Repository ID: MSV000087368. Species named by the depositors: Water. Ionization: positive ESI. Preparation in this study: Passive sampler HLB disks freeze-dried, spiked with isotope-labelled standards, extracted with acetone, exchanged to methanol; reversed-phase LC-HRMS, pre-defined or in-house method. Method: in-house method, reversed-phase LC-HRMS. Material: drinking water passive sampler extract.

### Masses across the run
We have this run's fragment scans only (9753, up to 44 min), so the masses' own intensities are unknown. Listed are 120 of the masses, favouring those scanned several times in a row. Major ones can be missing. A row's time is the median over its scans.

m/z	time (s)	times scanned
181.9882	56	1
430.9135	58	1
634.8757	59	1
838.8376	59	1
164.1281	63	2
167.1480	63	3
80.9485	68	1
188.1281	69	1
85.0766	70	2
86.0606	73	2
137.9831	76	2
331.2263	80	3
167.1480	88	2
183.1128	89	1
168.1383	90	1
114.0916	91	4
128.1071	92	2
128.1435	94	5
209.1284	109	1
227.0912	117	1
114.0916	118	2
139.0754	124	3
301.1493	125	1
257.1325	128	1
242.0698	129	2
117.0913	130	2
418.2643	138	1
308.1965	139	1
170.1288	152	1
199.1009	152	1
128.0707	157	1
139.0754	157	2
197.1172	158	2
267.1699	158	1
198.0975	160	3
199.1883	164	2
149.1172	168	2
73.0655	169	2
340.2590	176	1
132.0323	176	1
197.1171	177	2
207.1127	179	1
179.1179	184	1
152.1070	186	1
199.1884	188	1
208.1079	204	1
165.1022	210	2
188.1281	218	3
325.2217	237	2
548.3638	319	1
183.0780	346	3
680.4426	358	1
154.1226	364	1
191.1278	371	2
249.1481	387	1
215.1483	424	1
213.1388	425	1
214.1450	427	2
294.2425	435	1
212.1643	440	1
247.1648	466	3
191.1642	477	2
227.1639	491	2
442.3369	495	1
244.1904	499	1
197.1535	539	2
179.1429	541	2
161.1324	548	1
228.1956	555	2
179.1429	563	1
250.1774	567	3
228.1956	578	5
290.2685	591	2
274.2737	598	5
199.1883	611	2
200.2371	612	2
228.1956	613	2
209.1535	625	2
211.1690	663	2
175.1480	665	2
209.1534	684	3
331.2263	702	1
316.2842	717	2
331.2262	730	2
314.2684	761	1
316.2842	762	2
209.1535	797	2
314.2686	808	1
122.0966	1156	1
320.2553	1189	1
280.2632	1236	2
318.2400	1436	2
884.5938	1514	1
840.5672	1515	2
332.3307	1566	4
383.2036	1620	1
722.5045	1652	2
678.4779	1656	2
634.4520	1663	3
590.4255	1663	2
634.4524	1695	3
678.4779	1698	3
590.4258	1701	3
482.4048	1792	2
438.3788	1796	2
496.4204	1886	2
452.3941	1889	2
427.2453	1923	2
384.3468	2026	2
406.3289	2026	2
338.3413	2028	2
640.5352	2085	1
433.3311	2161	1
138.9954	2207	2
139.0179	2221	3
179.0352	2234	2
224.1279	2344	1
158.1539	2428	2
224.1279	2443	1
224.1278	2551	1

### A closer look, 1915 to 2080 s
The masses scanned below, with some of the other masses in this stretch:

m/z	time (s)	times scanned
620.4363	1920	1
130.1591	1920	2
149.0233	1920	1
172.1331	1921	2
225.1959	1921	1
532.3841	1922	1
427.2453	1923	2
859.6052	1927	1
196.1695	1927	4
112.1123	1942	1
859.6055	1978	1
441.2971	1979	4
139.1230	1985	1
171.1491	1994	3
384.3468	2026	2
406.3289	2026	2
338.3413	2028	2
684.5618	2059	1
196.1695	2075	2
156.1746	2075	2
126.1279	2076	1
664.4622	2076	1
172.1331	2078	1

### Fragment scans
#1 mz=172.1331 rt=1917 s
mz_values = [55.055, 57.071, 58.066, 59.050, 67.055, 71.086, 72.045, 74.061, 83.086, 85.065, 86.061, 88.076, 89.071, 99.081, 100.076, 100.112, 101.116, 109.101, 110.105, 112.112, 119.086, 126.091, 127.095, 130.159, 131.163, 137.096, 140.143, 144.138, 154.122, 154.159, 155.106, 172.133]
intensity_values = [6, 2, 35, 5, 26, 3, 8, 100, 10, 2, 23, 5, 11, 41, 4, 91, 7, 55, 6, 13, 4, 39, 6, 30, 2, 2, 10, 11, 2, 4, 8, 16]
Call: Ion formula C9H18NO2+; adduct and structure open. (p = 1.00).
Assigned peaks: 172.133 precursor; 155.106 C9H15O2+ (loss of NH3); 119.086 C9H11+ (loss of 2 H2O + NH3); 109.101 C8H13+ (loss of CH5NO2); 99.081 C6H11O+ (loss of C3H7NO); 83.086 C6H11+ (loss of C3H7NO2); 67.055 C5H7+; 59.050 C3H7O+; 55.055 C4H7+

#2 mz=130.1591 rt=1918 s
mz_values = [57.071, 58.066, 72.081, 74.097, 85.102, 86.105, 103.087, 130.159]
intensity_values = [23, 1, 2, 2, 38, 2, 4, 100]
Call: Ion formula C8H20N+; adduct and structure open. (p = 0.97). Class: Organonitrogen compounds.
Assigned peaks: 130.159 precursor; 85.102 C6H13+ (loss of C2H7N); 74.097 C4H12N+ (loss of C4H8); 72.081 C4H10N+ (loss of C4H10); 57.071 C4H9+ (loss of C4H11N)

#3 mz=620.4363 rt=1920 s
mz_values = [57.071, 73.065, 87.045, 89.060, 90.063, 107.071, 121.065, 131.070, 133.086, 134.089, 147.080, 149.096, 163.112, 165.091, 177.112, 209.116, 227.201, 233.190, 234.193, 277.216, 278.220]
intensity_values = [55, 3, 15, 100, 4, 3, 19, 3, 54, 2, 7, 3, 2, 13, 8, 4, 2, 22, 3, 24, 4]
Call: Ion C32H62NO10+, likely [M+NH4]+ of C32H58O10; structure open. (p = 0.98).
Candidates for C32H58O10 [M+NH4]+, with the chance of each: Igepal CA, CC(C)(C)CC(C)(C)c1ccc(OCCOCCOCCOCCOCCOCCOCCOCCOCCO)cc1, p=0.48; CCCCCCCCc1ccc(OCCOCCOCCOCCOCCOCCOCCOCCOCCO)cc1, p=0.10; something else, p=0.42
Assigned peaks: 277.216 C18H29O2+; 233.190 C16H25O+; 177.112 C8H17O4+; 165.091 C10H13O2+; 147.080 C10H11O+; 133.086 C6H13O3+; 121.065 C8H9O+; 89.060 C4H9O2+; 87.045 C4H7O2+; 57.071 C4H9+

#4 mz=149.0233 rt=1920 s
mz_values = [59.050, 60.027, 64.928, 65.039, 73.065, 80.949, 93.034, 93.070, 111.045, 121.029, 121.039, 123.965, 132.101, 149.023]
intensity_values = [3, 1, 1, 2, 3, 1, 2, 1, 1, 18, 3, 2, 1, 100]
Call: Ion formula C8H5O3+; adduct and structure open. May be an in-source fragment. (p = 1.00).
Assigned peaks: 149.023 precursor; 121.029 C7H5O2+ (loss of CO); 93.034 C6H5O+ (loss of C2O2); 65.039 C5H5+ (loss of C3O3)

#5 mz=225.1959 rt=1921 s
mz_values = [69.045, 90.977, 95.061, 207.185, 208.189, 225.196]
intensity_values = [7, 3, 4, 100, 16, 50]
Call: Ion C13H25N2O+, likely [M+H]+ of C13H24N2O; structure open. (p = 0.95).
Candidates for C13H24N2O [M+H]+, with the chance of each: 1-(1H-imidazol-2-yl)decan-1-ol, CCCCCCCCCC(O)c1ncc[nH]1, p=0.36; 1-(1H-imidazol-2-yl)decan-2-ol, CCCCCCCCC(O)Cc1ncc[nH]1, p=0.12; CCCCCCCCCC(O)c1cnc[nH]1 (in silico), p=0.04; something else, p=0.48
Assigned peaks: 225.196 precursor; 207.185 C13H23N2+ (loss of H2O); 69.045 C3H5N2+

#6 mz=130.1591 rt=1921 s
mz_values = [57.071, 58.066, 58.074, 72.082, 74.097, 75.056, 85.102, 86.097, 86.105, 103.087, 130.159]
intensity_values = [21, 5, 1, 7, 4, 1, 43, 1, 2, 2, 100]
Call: Ion formula C8H20N+; adduct and structure open. (p = 0.97). Class: Organonitrogen compounds. May be an in-source fragment.
Assigned peaks: 130.159 precursor; 85.102 C6H13+ (loss of C2H7N); 74.097 C4H12N+ (loss of C4H8); 72.082 C4H10N+ (loss of C4H10); 58.066 C3H8N+ (loss of C5H12); 57.071 C4H9+ (loss of C4H11N)

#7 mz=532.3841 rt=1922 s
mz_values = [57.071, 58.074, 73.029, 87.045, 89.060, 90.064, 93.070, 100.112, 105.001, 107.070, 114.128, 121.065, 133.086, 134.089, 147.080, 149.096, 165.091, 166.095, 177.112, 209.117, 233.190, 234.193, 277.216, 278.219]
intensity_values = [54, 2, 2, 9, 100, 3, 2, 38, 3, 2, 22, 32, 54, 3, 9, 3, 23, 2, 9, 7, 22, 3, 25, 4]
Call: Ion formula C28H54NO8+; adduct and structure open. (p = 1.00). Class: Benzene and substituted derivatives.
Assigned peaks: 277.216 C18H29O2+; 233.190 C16H25O+; 209.117 C12H17O3+; 165.091 C10H13O2+; 147.080 C10H11O+; 121.065 C8H9O+; 87.045 C4H7O2+; 57.071 C4H9+

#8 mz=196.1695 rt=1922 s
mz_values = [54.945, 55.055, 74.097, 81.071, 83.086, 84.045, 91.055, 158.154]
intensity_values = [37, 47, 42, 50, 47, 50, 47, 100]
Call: Ion formula C12H22NO+; adduct and structure open. (p = 0.99).
Assigned peaks: 158.154 C9H20NO+ (loss of C3H2); 91.055 C7H7+; 84.045 C4H6NO+; 83.086 C6H11+; 81.071 C6H9+; 74.097 C4H12N+; 55.055 C4H7+

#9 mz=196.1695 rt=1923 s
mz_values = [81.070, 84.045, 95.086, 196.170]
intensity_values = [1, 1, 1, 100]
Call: Ion formula C12H22NO+; adduct and structure open. (p = 1.00).
Assigned peaks: 196.170 precursor; 95.086 C7H11+; 84.045 C4H6NO+; 81.070 C6H9+

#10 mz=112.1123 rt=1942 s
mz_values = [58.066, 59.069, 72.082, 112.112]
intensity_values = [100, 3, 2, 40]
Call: Tentative composition C7H14N+. This spectrum alone may not be enough to confirm it. (p = 0.61).
Candidates for C7H14N [M]+, with the chance of each: 1,1-dimethyl-3,6-dihydro-2H-pyridin-1-ium, C[N+]1(C)CC=CCC1, p=0.22; something else, p=0.78
Assigned peaks: 112.112 precursor; 58.066 C3H8N+ (loss of C4H6)

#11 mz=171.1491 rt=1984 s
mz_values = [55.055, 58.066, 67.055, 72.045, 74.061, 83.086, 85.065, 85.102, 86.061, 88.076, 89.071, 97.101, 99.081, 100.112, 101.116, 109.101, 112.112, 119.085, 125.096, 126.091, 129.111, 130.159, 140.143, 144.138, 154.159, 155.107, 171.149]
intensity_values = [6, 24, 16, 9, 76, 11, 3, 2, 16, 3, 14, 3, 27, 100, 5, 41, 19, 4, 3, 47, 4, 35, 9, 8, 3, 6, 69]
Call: Ion C9H19N2O+, likely [M+H]+ of C9H18N2O; structure open. (p = 0.87).
Assigned peaks: 171.149 precursor; 144.138 C8H18NO+ (loss of HCN); 126.091 C7H12NO+ (loss of C2H7N); 112.112 C7H14N+ (loss of C2H5NO); 109.101 C8H13+ (loss of CH6N2O); 100.112 C6H14N+ (loss of C3H5NO); 99.081 C6H11O+ (loss of C3H8N2); 89.071 C3H9N2O+ (loss of C6H10); 86.061 C4H8NO+ (loss of C5H11N); 83.086 C6H11+ (loss of C3H8N2O); 74.061 C3H8NO+ (loss of C6H11N); 72.045 C3H6NO+ (loss of C6H13N); 67.055 C5H7+; 58.066 C3H8N+; 55.055 C4H7+

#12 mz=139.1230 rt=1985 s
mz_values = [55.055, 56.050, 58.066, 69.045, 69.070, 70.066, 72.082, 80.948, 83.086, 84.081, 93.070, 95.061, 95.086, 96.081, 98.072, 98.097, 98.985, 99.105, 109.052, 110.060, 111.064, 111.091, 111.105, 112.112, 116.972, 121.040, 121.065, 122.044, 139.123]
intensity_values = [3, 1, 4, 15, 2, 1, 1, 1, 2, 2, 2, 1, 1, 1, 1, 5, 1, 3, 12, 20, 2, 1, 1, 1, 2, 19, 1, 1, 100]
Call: Tentative composition C8H15N2+. This spectrum alone may not be enough to confirm it.

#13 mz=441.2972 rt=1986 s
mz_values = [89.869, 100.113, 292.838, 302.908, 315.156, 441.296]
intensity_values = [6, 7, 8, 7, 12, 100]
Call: Ion formula C26H42NaO4+; adduct and structure open. This scan alone may not settle the call.

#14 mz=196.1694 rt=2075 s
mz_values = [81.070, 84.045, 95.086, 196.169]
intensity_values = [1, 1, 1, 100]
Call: Ion formula C12H22NO+; adduct and structure open. (p = 1.00).
Assigned peaks: 196.169 precursor; 95.086 C7H11+; 84.045 C4H6NO+; 81.070 C6H9+

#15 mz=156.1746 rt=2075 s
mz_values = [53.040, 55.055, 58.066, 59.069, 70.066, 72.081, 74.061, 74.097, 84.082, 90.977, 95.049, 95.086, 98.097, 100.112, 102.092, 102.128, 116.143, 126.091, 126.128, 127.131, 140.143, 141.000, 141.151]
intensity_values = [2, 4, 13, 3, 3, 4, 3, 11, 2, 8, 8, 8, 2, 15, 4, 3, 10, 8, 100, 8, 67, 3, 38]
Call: Ion formula C10H22N+; adduct and structure open. (p = 0.99).
Assigned peaks: 140.143 C9H18N+ (loss of CH4); 126.128 C8H16N+ (loss of C2H6); 116.143 C7H18N+ (loss of C3H4); 100.112 C6H14N+ (loss of C4H8); 74.097 C4H12N+ (loss of C6H10); 58.066 C3H8N+ (loss of C7H14); 55.055 C4H7+

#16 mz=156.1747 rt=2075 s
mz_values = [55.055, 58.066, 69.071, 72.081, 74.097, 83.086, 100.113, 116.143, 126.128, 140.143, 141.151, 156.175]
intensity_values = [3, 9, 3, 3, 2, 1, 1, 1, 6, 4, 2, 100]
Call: Ion formula C10H22N+; adduct and structure open. (p = 1.00).
Candidates for C10H22N [M]+, with the chance of each: 1,1,4,4-tetramethylazepan-1-ium, CC1(C)CCC[N+](C)(C)CC1, p=0.10; 1,1,2,2,3,3-hexamethylpyrrolidin-1-ium, CC1(C)CC[N+](C)(C)C1(C)C, p=0.04; something else, p=0.86
Assigned peaks: 156.175 precursor; 140.143 C9H18N+ (loss of CH4); 126.128 C8H16N+ (loss of C2H6); 116.143 C7H18N+ (loss of C3H4); 100.113 C6H14N+ (loss of C4H8); 83.086 C6H11+ (loss of C4H11N); 74.097 C4H12N+ (loss of C6H10); 72.081 C4H10N+ (loss of C6H12); 69.071 C5H9+ (loss of C5H13N); 58.066 C3H8N+ (loss of C7H14); 55.055 C4H7+

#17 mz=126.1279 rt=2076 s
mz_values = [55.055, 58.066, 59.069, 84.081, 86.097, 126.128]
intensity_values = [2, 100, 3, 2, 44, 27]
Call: Ion formula C8H16N+; adduct and structure open. May be an in-source fragment. (p = 0.97).
Assigned peaks: 126.128 precursor; 86.097 C5H12N+ (loss of C3H4); 58.066 C3H8N+ (loss of C5H8)

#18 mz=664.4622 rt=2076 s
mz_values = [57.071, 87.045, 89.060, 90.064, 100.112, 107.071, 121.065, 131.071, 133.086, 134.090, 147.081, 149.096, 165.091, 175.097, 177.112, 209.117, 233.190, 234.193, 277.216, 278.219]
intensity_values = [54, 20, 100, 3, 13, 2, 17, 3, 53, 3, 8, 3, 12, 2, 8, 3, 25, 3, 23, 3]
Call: Ion C34H66NO11+, likely [M+NH4]+ of C34H62O11; structure open. (p = 0.98).
Candidates for C34H62O11 [M+NH4]+, with the chance of each: Oxtoxynol-10, CC(C)(C)CC(C)(C)c1ccc(OCCOCCOCCOCCOCCOCCOCCOCCOCCOCCO)cc1, p=0.48; CCCCCCCCc1ccc(OCCOCCOCCOCCOCCOCCOCCOCCOCCOCCO)cc1, p=0.10; something else, p=0.42
Assigned peaks: 277.216 C18H29O2+; 233.190 C16H25O+; 177.112 C8H17O4+; 165.091 C10H13O2+; 147.081 C10H11O+; 133.086 C6H13O3+; 121.065 C8H9O+; 89.060 C4H9O2+; 87.045 C4H7O2+; 57.071 C4H9+

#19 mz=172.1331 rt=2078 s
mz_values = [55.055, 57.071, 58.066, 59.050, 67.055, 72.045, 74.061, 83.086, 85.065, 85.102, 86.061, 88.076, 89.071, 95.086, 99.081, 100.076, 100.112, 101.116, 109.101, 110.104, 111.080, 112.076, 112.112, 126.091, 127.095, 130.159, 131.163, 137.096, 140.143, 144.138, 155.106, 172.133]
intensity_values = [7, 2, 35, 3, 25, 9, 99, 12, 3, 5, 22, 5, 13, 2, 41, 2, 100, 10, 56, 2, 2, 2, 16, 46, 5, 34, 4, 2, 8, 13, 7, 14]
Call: Ion formula C9H18NO2+; adduct and structure open. (p = 1.00).
Assigned peaks: 172.133 precursor; 155.106 C9H15O2+ (loss of NH3); 109.101 C8H13+ (loss of CH5NO2); 99.081 C6H11O+ (loss of C3H7NO); 85.102 C6H13+ (loss of C3H5NO2); 83.086 C6H11+ (loss of C3H7NO2); 67.055 C5H7+; 55.055 C4H7+

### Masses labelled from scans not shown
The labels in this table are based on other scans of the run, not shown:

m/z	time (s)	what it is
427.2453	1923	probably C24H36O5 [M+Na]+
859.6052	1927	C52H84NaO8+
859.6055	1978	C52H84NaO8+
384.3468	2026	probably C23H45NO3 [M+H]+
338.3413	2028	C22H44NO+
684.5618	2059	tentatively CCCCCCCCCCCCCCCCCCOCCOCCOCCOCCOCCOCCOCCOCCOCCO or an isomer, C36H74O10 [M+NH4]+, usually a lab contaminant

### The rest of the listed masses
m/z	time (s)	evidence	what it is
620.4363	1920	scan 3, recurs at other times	probably C32H58O10 [M+NH4]+ (perhaps background, or a peak's tail)
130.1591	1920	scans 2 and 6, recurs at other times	C8H20N+ (perhaps background, or a peak's tail)
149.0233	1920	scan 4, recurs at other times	C8H5O3+ (perhaps background, or a peak's tail)
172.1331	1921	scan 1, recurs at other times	C9H18NO2+ (perhaps background, or a peak's tail)
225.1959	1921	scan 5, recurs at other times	probably C13H24N2O [M+H]+ (perhaps background, or a peak's tail)
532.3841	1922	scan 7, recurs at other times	C28H54NO8+ (perhaps background, or a peak's tail)
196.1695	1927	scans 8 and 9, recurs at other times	C12H22NO+ (perhaps background, or a peak's tail)
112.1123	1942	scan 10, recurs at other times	tentatively C7H14N+ (perhaps background, or a peak's tail)
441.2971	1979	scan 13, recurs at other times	probably C26H42NaO4+ (perhaps background, or a peak's tail)
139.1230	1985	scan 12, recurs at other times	tentatively C8H15N2+ (perhaps background, or a peak's tail)
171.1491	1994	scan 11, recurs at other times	probably C9H18N2O [M+H]+ (perhaps background, or a peak's tail)
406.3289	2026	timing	probably [M+Na]+ of the molecule that gives 384.3468 (C23H45NO3)
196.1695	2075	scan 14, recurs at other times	C12H22NO+ (perhaps background, or a peak's tail)
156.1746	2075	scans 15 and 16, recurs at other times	C10H22N+ (perhaps background, or a peak's tail)
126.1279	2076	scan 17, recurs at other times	probably C8H16N+ (perhaps background, or a peak's tail)
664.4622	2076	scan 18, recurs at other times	probably C34H62O11 [M+NH4]+ (perhaps background, or a peak's tail)
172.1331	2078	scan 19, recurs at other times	C9H18NO2+ (perhaps background, or a peak's tail)

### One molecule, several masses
- At 2026 s, 2 masses probably come from one molecule, C23H45NO3: 384.3468 [M+H]+ and 406.3289 [M+Na]+.